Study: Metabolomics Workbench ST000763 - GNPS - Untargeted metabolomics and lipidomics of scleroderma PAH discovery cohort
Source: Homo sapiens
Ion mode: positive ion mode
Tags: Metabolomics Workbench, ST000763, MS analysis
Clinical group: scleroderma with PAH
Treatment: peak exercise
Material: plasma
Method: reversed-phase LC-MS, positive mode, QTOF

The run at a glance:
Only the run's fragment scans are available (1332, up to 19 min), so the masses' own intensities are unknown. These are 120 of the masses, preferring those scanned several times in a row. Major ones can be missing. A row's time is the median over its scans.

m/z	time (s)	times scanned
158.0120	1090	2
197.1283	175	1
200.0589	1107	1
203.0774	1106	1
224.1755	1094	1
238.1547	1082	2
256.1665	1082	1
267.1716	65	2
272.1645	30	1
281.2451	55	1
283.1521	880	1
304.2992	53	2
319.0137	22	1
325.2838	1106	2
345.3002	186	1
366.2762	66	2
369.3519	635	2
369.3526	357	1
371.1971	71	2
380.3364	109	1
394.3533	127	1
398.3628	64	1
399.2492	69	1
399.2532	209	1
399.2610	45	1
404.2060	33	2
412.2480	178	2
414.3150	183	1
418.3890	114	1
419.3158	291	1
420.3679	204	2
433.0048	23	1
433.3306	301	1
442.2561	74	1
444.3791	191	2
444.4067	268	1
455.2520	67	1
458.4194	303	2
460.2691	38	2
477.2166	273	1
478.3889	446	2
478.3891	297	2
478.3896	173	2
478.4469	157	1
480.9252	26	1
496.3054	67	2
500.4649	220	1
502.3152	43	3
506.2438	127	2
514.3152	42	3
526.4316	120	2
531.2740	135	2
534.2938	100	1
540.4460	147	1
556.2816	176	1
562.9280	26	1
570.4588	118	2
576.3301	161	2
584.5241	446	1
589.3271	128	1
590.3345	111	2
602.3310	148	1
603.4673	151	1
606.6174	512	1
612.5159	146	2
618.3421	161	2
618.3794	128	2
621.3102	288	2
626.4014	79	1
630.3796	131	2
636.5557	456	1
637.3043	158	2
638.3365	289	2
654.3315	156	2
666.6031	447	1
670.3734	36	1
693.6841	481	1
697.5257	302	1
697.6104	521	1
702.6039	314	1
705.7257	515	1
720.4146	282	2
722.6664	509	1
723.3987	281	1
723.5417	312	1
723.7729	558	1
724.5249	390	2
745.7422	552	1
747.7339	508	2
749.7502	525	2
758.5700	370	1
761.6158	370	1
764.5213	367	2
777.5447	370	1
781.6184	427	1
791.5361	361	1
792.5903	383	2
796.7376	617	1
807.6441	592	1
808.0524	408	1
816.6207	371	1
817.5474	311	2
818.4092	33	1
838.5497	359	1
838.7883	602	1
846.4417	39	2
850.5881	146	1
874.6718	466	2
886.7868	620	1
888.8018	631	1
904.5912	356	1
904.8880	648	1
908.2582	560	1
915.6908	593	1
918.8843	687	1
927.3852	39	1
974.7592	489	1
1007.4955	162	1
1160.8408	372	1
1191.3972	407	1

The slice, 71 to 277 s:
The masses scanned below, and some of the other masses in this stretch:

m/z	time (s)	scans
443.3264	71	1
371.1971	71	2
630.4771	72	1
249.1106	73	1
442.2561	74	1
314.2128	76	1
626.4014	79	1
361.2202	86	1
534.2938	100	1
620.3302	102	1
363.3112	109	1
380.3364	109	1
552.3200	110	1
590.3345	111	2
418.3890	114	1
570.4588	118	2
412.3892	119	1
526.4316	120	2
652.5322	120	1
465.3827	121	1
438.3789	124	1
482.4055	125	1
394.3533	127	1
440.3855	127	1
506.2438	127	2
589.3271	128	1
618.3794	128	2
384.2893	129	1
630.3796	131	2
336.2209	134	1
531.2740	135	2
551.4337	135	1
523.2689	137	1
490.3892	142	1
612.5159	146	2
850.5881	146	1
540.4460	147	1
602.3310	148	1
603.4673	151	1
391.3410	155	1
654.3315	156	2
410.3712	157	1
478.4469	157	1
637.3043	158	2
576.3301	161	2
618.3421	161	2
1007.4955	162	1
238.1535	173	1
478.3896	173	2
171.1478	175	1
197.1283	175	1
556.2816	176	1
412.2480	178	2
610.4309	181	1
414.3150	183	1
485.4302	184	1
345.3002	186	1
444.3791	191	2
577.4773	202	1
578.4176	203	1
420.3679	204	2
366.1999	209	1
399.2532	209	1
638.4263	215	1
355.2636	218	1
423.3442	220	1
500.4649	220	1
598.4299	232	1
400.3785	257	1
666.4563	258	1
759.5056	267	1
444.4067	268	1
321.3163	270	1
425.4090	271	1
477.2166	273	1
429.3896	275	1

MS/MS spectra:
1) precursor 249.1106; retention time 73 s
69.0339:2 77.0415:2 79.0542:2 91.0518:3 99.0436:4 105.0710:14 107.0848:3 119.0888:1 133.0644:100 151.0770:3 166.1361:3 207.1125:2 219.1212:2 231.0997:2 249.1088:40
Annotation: The ion is C14H17O4+.
Assigned peaks: 99.0436: C5H7O2+ | 105.0710: C8H9+ | 133.0644: C9H9O+

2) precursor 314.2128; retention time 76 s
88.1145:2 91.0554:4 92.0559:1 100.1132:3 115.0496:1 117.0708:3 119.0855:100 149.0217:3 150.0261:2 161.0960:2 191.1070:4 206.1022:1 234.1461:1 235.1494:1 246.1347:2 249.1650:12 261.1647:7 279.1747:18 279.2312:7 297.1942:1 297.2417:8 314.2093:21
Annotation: Likely formula C20H24O2 ([M+NH4]+, ion C20H28NO2+).
Assigned peaks: 91.0554: C7H7+ | 119.0855: C9H11+ | 191.1070: C12H15O2+ | 249.1650: C19H21+ | 261.1647: C20H21+ (2 H2O + NH3 lost) | 279.1747: C20H23O+ (H2O + NH3 lost) | 314.2093: precursor

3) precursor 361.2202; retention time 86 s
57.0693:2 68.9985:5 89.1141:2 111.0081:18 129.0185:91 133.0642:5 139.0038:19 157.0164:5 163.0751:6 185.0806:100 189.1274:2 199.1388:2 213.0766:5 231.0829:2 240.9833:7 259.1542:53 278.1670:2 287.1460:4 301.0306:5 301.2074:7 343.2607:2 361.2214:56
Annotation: The ion is C18H33O7+. Likely class: Carboxylic acids and derivatives.
Assigned peaks: 111.0081: C5H3O3+ | 129.0185: C5H5O4+ | 133.0642: C9H9O+ | 163.0751: C10H11O2+ | 185.0806: C9H13O4+ | 259.1542: C13H23O5+ | 361.2214: precursor

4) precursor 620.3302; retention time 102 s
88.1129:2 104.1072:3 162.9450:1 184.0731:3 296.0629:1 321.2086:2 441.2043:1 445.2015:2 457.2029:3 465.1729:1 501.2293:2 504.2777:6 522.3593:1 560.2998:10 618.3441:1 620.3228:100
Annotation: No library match. Formula: undetermined. Small ions: 104.1072 C5H14NO+, 88.1129 C5H14N+. Often a marker: 104.1072 (choline); isomers are possible.

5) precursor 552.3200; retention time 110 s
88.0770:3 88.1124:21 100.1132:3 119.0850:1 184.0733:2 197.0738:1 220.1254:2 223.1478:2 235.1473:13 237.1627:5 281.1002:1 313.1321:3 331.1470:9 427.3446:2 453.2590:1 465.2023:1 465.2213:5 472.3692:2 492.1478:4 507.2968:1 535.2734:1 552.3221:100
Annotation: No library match. Formula: undetermined. Small ions: 119.0850 C9H11+, 100.1132 C6H14N+, 88.1124 C5H14N+.

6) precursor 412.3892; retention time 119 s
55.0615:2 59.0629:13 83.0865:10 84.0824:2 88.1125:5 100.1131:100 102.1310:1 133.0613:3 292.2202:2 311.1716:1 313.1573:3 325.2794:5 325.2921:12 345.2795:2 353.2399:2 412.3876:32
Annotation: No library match. Ranked ion formulas (unconfirmed): C24H50N3O2+ 0.28. Small ions: 100.1131 C6H14N+, 83.0865 C6H11+.

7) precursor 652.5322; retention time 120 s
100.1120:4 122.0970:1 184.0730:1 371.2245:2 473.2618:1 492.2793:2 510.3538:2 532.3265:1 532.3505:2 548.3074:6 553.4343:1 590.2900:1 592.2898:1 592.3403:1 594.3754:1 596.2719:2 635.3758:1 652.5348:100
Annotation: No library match. Formula: undetermined. Small ions: 122.0970 C8H12N+, 100.1120 C6H14N+.

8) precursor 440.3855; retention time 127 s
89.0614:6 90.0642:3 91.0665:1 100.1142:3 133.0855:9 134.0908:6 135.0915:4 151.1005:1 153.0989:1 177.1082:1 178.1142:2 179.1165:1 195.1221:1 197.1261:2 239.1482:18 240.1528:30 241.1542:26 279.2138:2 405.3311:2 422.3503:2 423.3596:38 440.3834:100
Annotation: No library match. Formula: undetermined. Mass differences fit NH3 to 423.3596. Small ions: 135.0915 C8H11N2+.

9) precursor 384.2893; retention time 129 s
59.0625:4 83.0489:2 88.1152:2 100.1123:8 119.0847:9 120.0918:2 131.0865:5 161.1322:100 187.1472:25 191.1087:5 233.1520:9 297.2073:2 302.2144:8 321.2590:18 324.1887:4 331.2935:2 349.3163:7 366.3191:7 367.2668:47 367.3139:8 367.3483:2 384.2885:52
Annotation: The ion is C25H38NO2+.
Assigned peaks: 100.1123: C6H14N+ | 131.0865: C10H11+ | 161.1322: C12H17+ | 321.2590: C24H33+ (CH5NO2 lost) | 384.2885: precursor

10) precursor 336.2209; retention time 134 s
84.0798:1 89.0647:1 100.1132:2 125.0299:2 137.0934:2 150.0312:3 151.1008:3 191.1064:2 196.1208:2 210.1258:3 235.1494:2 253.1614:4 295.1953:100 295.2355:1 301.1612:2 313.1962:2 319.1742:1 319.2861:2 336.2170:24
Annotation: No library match. Ranked ion formulas (unconfirmed): C16H34NO4S+ 0.09.

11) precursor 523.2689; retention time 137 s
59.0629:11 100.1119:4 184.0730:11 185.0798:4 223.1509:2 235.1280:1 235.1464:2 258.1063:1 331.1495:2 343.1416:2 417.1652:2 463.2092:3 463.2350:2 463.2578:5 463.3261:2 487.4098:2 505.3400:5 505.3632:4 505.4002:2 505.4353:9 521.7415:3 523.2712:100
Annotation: Tentative composition C23H45N2O7P2+. This ion alone may not settle the call.

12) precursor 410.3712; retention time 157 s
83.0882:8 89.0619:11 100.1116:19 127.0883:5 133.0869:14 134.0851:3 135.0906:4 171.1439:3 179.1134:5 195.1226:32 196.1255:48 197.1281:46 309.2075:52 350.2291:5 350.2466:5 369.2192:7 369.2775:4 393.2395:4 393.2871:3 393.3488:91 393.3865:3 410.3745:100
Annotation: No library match. Formula: undetermined. Small ions: 133.0869 C6H13O3+, 100.1116 C6H14N+. Often a marker: 133.0869 (polyethylene glycol unit); isomers are possible.

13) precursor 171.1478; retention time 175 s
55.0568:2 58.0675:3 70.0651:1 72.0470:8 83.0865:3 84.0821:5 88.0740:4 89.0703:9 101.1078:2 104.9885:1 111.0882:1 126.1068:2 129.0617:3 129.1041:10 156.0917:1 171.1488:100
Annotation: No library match. Formula: undetermined. Small ions: 101.1078 C5H13N2+, 89.0703 C3H9N2O+, 70.0651 C4H8N+.

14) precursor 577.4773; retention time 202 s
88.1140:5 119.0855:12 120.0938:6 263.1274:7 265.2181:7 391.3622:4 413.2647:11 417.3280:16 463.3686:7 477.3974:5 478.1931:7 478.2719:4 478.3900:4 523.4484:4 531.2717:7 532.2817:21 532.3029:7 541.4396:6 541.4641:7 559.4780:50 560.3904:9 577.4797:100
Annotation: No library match. Formula: undetermined. Small ions: 119.0855 C9H11+.

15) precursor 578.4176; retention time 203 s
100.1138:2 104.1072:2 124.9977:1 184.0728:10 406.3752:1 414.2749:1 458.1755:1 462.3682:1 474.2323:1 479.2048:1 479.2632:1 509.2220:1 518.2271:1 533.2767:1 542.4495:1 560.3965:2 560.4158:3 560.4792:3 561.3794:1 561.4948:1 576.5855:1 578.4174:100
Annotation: lysophosphatidylcholine; LPC 22:1; C30H60NO7P; [M+H]+.
Assigned peaks: 104.1072: C5H14NO+ | 184.0728: C5H15NO4P+ | 578.4174: precursor

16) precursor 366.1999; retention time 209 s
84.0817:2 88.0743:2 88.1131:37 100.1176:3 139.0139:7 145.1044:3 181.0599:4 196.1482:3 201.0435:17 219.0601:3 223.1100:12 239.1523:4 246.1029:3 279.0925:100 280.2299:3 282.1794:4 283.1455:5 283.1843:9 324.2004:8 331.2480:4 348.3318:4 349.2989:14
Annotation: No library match. Formula: undetermined. Small ions: 139.0139 C5H3N2O3+, 88.1131 C5H14N+.

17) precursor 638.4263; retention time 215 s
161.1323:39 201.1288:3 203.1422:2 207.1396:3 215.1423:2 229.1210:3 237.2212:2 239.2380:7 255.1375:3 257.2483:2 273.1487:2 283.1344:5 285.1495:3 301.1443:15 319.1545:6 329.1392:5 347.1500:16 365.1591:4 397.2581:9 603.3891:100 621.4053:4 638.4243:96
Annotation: Likely formula C35H56O9 ([M+NH4]+, ion C35H60NO9+).
Assigned peaks: 161.1323: C12H17+ | 239.2380: C16H31O+ | 283.1344: C18H19O3+ | 301.1443: C18H21O4+ | 319.1545: C18H23O5+ | 329.1392: C19H21O5+ | 347.1500: C19H23O6+ | 365.1591: C19H25O7+ | 397.2581: C22H37O6+ | 603.3891: C35H55O8+ (H2O + NH3 lost) | 638.4243: precursor

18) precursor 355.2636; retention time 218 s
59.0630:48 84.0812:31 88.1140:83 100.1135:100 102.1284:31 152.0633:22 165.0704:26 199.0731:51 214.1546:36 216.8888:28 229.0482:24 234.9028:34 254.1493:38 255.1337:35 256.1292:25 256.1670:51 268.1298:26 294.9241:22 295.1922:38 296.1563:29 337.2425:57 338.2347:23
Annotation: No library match. Formula: undetermined. Small ions: 102.1284 C6H16N+, 84.0812 C5H10N+. Often a marker: 84.0812 (lysine or pipecolate immonium); isomers are possible.

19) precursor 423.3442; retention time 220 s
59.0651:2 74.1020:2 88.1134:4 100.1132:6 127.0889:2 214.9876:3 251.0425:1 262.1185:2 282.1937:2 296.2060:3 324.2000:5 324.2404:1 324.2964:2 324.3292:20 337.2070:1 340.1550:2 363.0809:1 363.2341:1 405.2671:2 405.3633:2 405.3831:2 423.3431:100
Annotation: The ion is C24H48NaO4+. This ion alone may not settle the call.

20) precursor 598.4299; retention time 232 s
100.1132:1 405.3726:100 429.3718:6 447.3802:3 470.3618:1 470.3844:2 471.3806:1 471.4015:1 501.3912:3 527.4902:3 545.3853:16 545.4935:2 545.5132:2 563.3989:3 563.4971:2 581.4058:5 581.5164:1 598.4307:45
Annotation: Likely formula C33H56O8 ([M+NH4]+, ion C33H60NO8+).
Possible structures for C33H56O8 [M+NH4]+ (probability): CCCCCCCCCCCCCCCCCCCCCc1cc(O)cc(OC2OC(C(=O)O)C(O)C(O)C2O)c1 (in silico), p=0.21 | not listed, p=0.79
Assigned peaks: 405.3726: C27H49O2+ | 429.3718: C29H49O2+ | 545.3853: C33H53O6+ (2 H2O + NH3 lost) | 581.4058: C33H57O8+ (NH3 lost) | 598.4307: precursor

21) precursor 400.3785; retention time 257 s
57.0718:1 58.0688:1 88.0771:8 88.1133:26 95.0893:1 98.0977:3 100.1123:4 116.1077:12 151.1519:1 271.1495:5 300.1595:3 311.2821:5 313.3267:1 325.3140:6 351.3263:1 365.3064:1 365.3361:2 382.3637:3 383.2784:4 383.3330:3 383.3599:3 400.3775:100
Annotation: Likely formula C24H49NO3 ([M+H]+, ion C24H50NO3+). Likely class: Fatty Acyls.
Possible structures for C24H49NO3 [M+H]+ (probability): N,N-bis(3-hydroxypropyl)octadecanamide, CCCCCCCCCCCCCCCCCC(=O)N(CCCO)CCCO, p=0.10 | N,N-bis(2-hydroxypropyl)octadecanamide, CCCCCCCCCCCCCCCCCC(=O)N(CC(C)O)CC(C)O, p=0.04 | not listed, p=0.86
Assigned peaks: 88.1133: C5H14N+ | 100.1123: C6H14N+ | 116.1077: C6H14NO+ | 400.3775: precursor

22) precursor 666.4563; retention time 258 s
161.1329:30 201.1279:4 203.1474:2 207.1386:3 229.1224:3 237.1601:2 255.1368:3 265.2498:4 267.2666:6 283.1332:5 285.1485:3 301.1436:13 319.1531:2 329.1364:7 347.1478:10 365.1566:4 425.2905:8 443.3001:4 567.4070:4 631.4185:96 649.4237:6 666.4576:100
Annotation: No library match. Formula: undetermined. Mass differences fit H2O + NH3 to 631.4185. Small ions: 161.1329 C12H17+.

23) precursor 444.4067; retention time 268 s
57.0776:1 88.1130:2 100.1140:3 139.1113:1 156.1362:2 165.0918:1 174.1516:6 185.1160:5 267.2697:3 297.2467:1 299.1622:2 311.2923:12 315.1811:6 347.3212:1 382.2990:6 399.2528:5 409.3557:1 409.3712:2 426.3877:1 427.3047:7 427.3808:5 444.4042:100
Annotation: Tentative composition C26H54NO4+. This scan alone may not settle the call.

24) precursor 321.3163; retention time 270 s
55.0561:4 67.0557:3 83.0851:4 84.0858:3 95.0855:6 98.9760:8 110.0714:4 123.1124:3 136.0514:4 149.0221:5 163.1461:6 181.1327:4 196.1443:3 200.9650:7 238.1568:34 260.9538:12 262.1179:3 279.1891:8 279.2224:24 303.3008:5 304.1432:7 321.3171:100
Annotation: The ion is C22H41O+. This scan alone may not settle the call.

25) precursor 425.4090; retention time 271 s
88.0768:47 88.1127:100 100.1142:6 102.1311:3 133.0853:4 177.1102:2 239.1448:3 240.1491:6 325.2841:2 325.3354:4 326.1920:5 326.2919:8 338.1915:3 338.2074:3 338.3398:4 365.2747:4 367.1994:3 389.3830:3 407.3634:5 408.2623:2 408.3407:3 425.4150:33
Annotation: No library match. Ranked ion formulas (unconfirmed): C26H53N2O2+ 0.36. Small ions: 88.1127 C5H14N+, 88.0768 C4H10NO+.

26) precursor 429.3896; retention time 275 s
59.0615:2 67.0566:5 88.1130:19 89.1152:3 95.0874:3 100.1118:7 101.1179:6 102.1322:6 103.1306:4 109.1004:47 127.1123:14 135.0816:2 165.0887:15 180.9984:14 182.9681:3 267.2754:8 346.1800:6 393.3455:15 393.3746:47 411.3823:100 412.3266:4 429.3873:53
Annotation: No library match. Formula: undetermined. Small ions: 127.1123 C8H15O+, 100.1118 C6H14N+, 88.1130 C5H14N+.

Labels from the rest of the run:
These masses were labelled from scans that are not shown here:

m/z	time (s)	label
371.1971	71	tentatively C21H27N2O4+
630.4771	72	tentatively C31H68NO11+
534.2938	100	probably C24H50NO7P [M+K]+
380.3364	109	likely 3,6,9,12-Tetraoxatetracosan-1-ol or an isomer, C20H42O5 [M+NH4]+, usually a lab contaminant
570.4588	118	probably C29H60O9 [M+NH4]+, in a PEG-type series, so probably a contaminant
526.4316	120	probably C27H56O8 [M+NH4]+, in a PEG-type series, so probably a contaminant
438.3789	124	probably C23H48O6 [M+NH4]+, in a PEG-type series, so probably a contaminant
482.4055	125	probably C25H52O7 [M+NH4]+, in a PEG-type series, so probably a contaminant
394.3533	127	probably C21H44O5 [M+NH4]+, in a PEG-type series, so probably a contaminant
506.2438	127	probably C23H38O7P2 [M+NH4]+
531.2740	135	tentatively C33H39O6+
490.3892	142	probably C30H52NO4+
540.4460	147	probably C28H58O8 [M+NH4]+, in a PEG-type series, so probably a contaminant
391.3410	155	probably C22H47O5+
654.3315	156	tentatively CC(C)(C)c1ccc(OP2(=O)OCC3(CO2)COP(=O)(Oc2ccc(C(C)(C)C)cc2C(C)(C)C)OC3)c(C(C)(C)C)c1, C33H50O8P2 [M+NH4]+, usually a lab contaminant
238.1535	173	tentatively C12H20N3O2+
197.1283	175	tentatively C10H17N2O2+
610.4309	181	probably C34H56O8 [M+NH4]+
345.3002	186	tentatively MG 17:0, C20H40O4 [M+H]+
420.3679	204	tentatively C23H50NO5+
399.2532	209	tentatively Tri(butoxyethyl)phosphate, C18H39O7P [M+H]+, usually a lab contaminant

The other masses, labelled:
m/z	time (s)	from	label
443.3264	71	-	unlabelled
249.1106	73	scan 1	C14H17O4+
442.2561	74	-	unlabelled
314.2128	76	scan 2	probably C20H24O2 [M+NH4]+
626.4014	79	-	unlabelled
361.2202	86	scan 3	C18H33O7+
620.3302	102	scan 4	unlabelled
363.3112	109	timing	probably [M+H]+ of the molecule that gives 380.3364 (likely 3,6,9,12-Tetraoxatetracosan-1-ol or an isomer), usually a lab contaminant
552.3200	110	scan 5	unlabelled
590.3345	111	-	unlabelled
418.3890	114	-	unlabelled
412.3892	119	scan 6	unlabelled
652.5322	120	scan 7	unlabelled
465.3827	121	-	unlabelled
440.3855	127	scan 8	unlabelled
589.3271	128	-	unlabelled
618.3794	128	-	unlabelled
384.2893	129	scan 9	C25H38NO2+
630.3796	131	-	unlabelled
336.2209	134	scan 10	unlabelled
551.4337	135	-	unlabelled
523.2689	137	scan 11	tentatively C23H45N2O7P2+
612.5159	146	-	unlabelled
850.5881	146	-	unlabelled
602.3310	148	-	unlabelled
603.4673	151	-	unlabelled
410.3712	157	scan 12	unlabelled
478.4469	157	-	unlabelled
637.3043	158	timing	probably [M+H]+ of the molecule that gives 654.3315 (C33H50O8P2), usually a lab contaminant
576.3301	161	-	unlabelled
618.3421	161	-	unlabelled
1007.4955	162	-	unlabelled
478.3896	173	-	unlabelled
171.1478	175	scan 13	unlabelled
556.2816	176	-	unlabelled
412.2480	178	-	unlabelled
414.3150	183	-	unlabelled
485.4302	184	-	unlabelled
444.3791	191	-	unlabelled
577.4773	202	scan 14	unlabelled
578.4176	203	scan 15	LPC 22:1, C30H60NO7P [M+H]+
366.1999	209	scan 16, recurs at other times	unlabelled (perhaps background, or a peak's tail)
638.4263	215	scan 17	probably C35H56O9 [M+NH4]+
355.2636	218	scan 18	unlabelled
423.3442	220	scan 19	probably C24H48NaO4+
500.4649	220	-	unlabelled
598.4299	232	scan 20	probably C33H56O8 [M+NH4]+
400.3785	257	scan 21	probably C24H49NO3 [M+H]+
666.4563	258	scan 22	unlabelled
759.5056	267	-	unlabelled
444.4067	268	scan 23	tentatively C26H54NO4+
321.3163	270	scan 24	probably C22H41O+
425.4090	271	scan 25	unlabelled
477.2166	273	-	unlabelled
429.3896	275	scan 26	unlabelled

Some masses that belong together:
- At 109 s, 2 masses probably come from one molecule, likely 3,6,9,12-Tetraoxatetracosan-1-ol or an isomer (C20H42O5), usually a lab contaminant: 380.3364 [M+NH4]+ and 363.3112 [M+H]+.
- At 156 s, 2 masses probably come from one molecule, tentatively CC(C)(C)c1ccc(OP2(=O)OCC3(CO2)COP(=O)(Oc2ccc(C(C)(C)C)cc2C(C)(C)C)OC3)c(C(C)(C)C)c1 (C33H50O8P2), usually a lab contaminant: 654.3315 [M+NH4]+ and 637.3043 [M+H]+.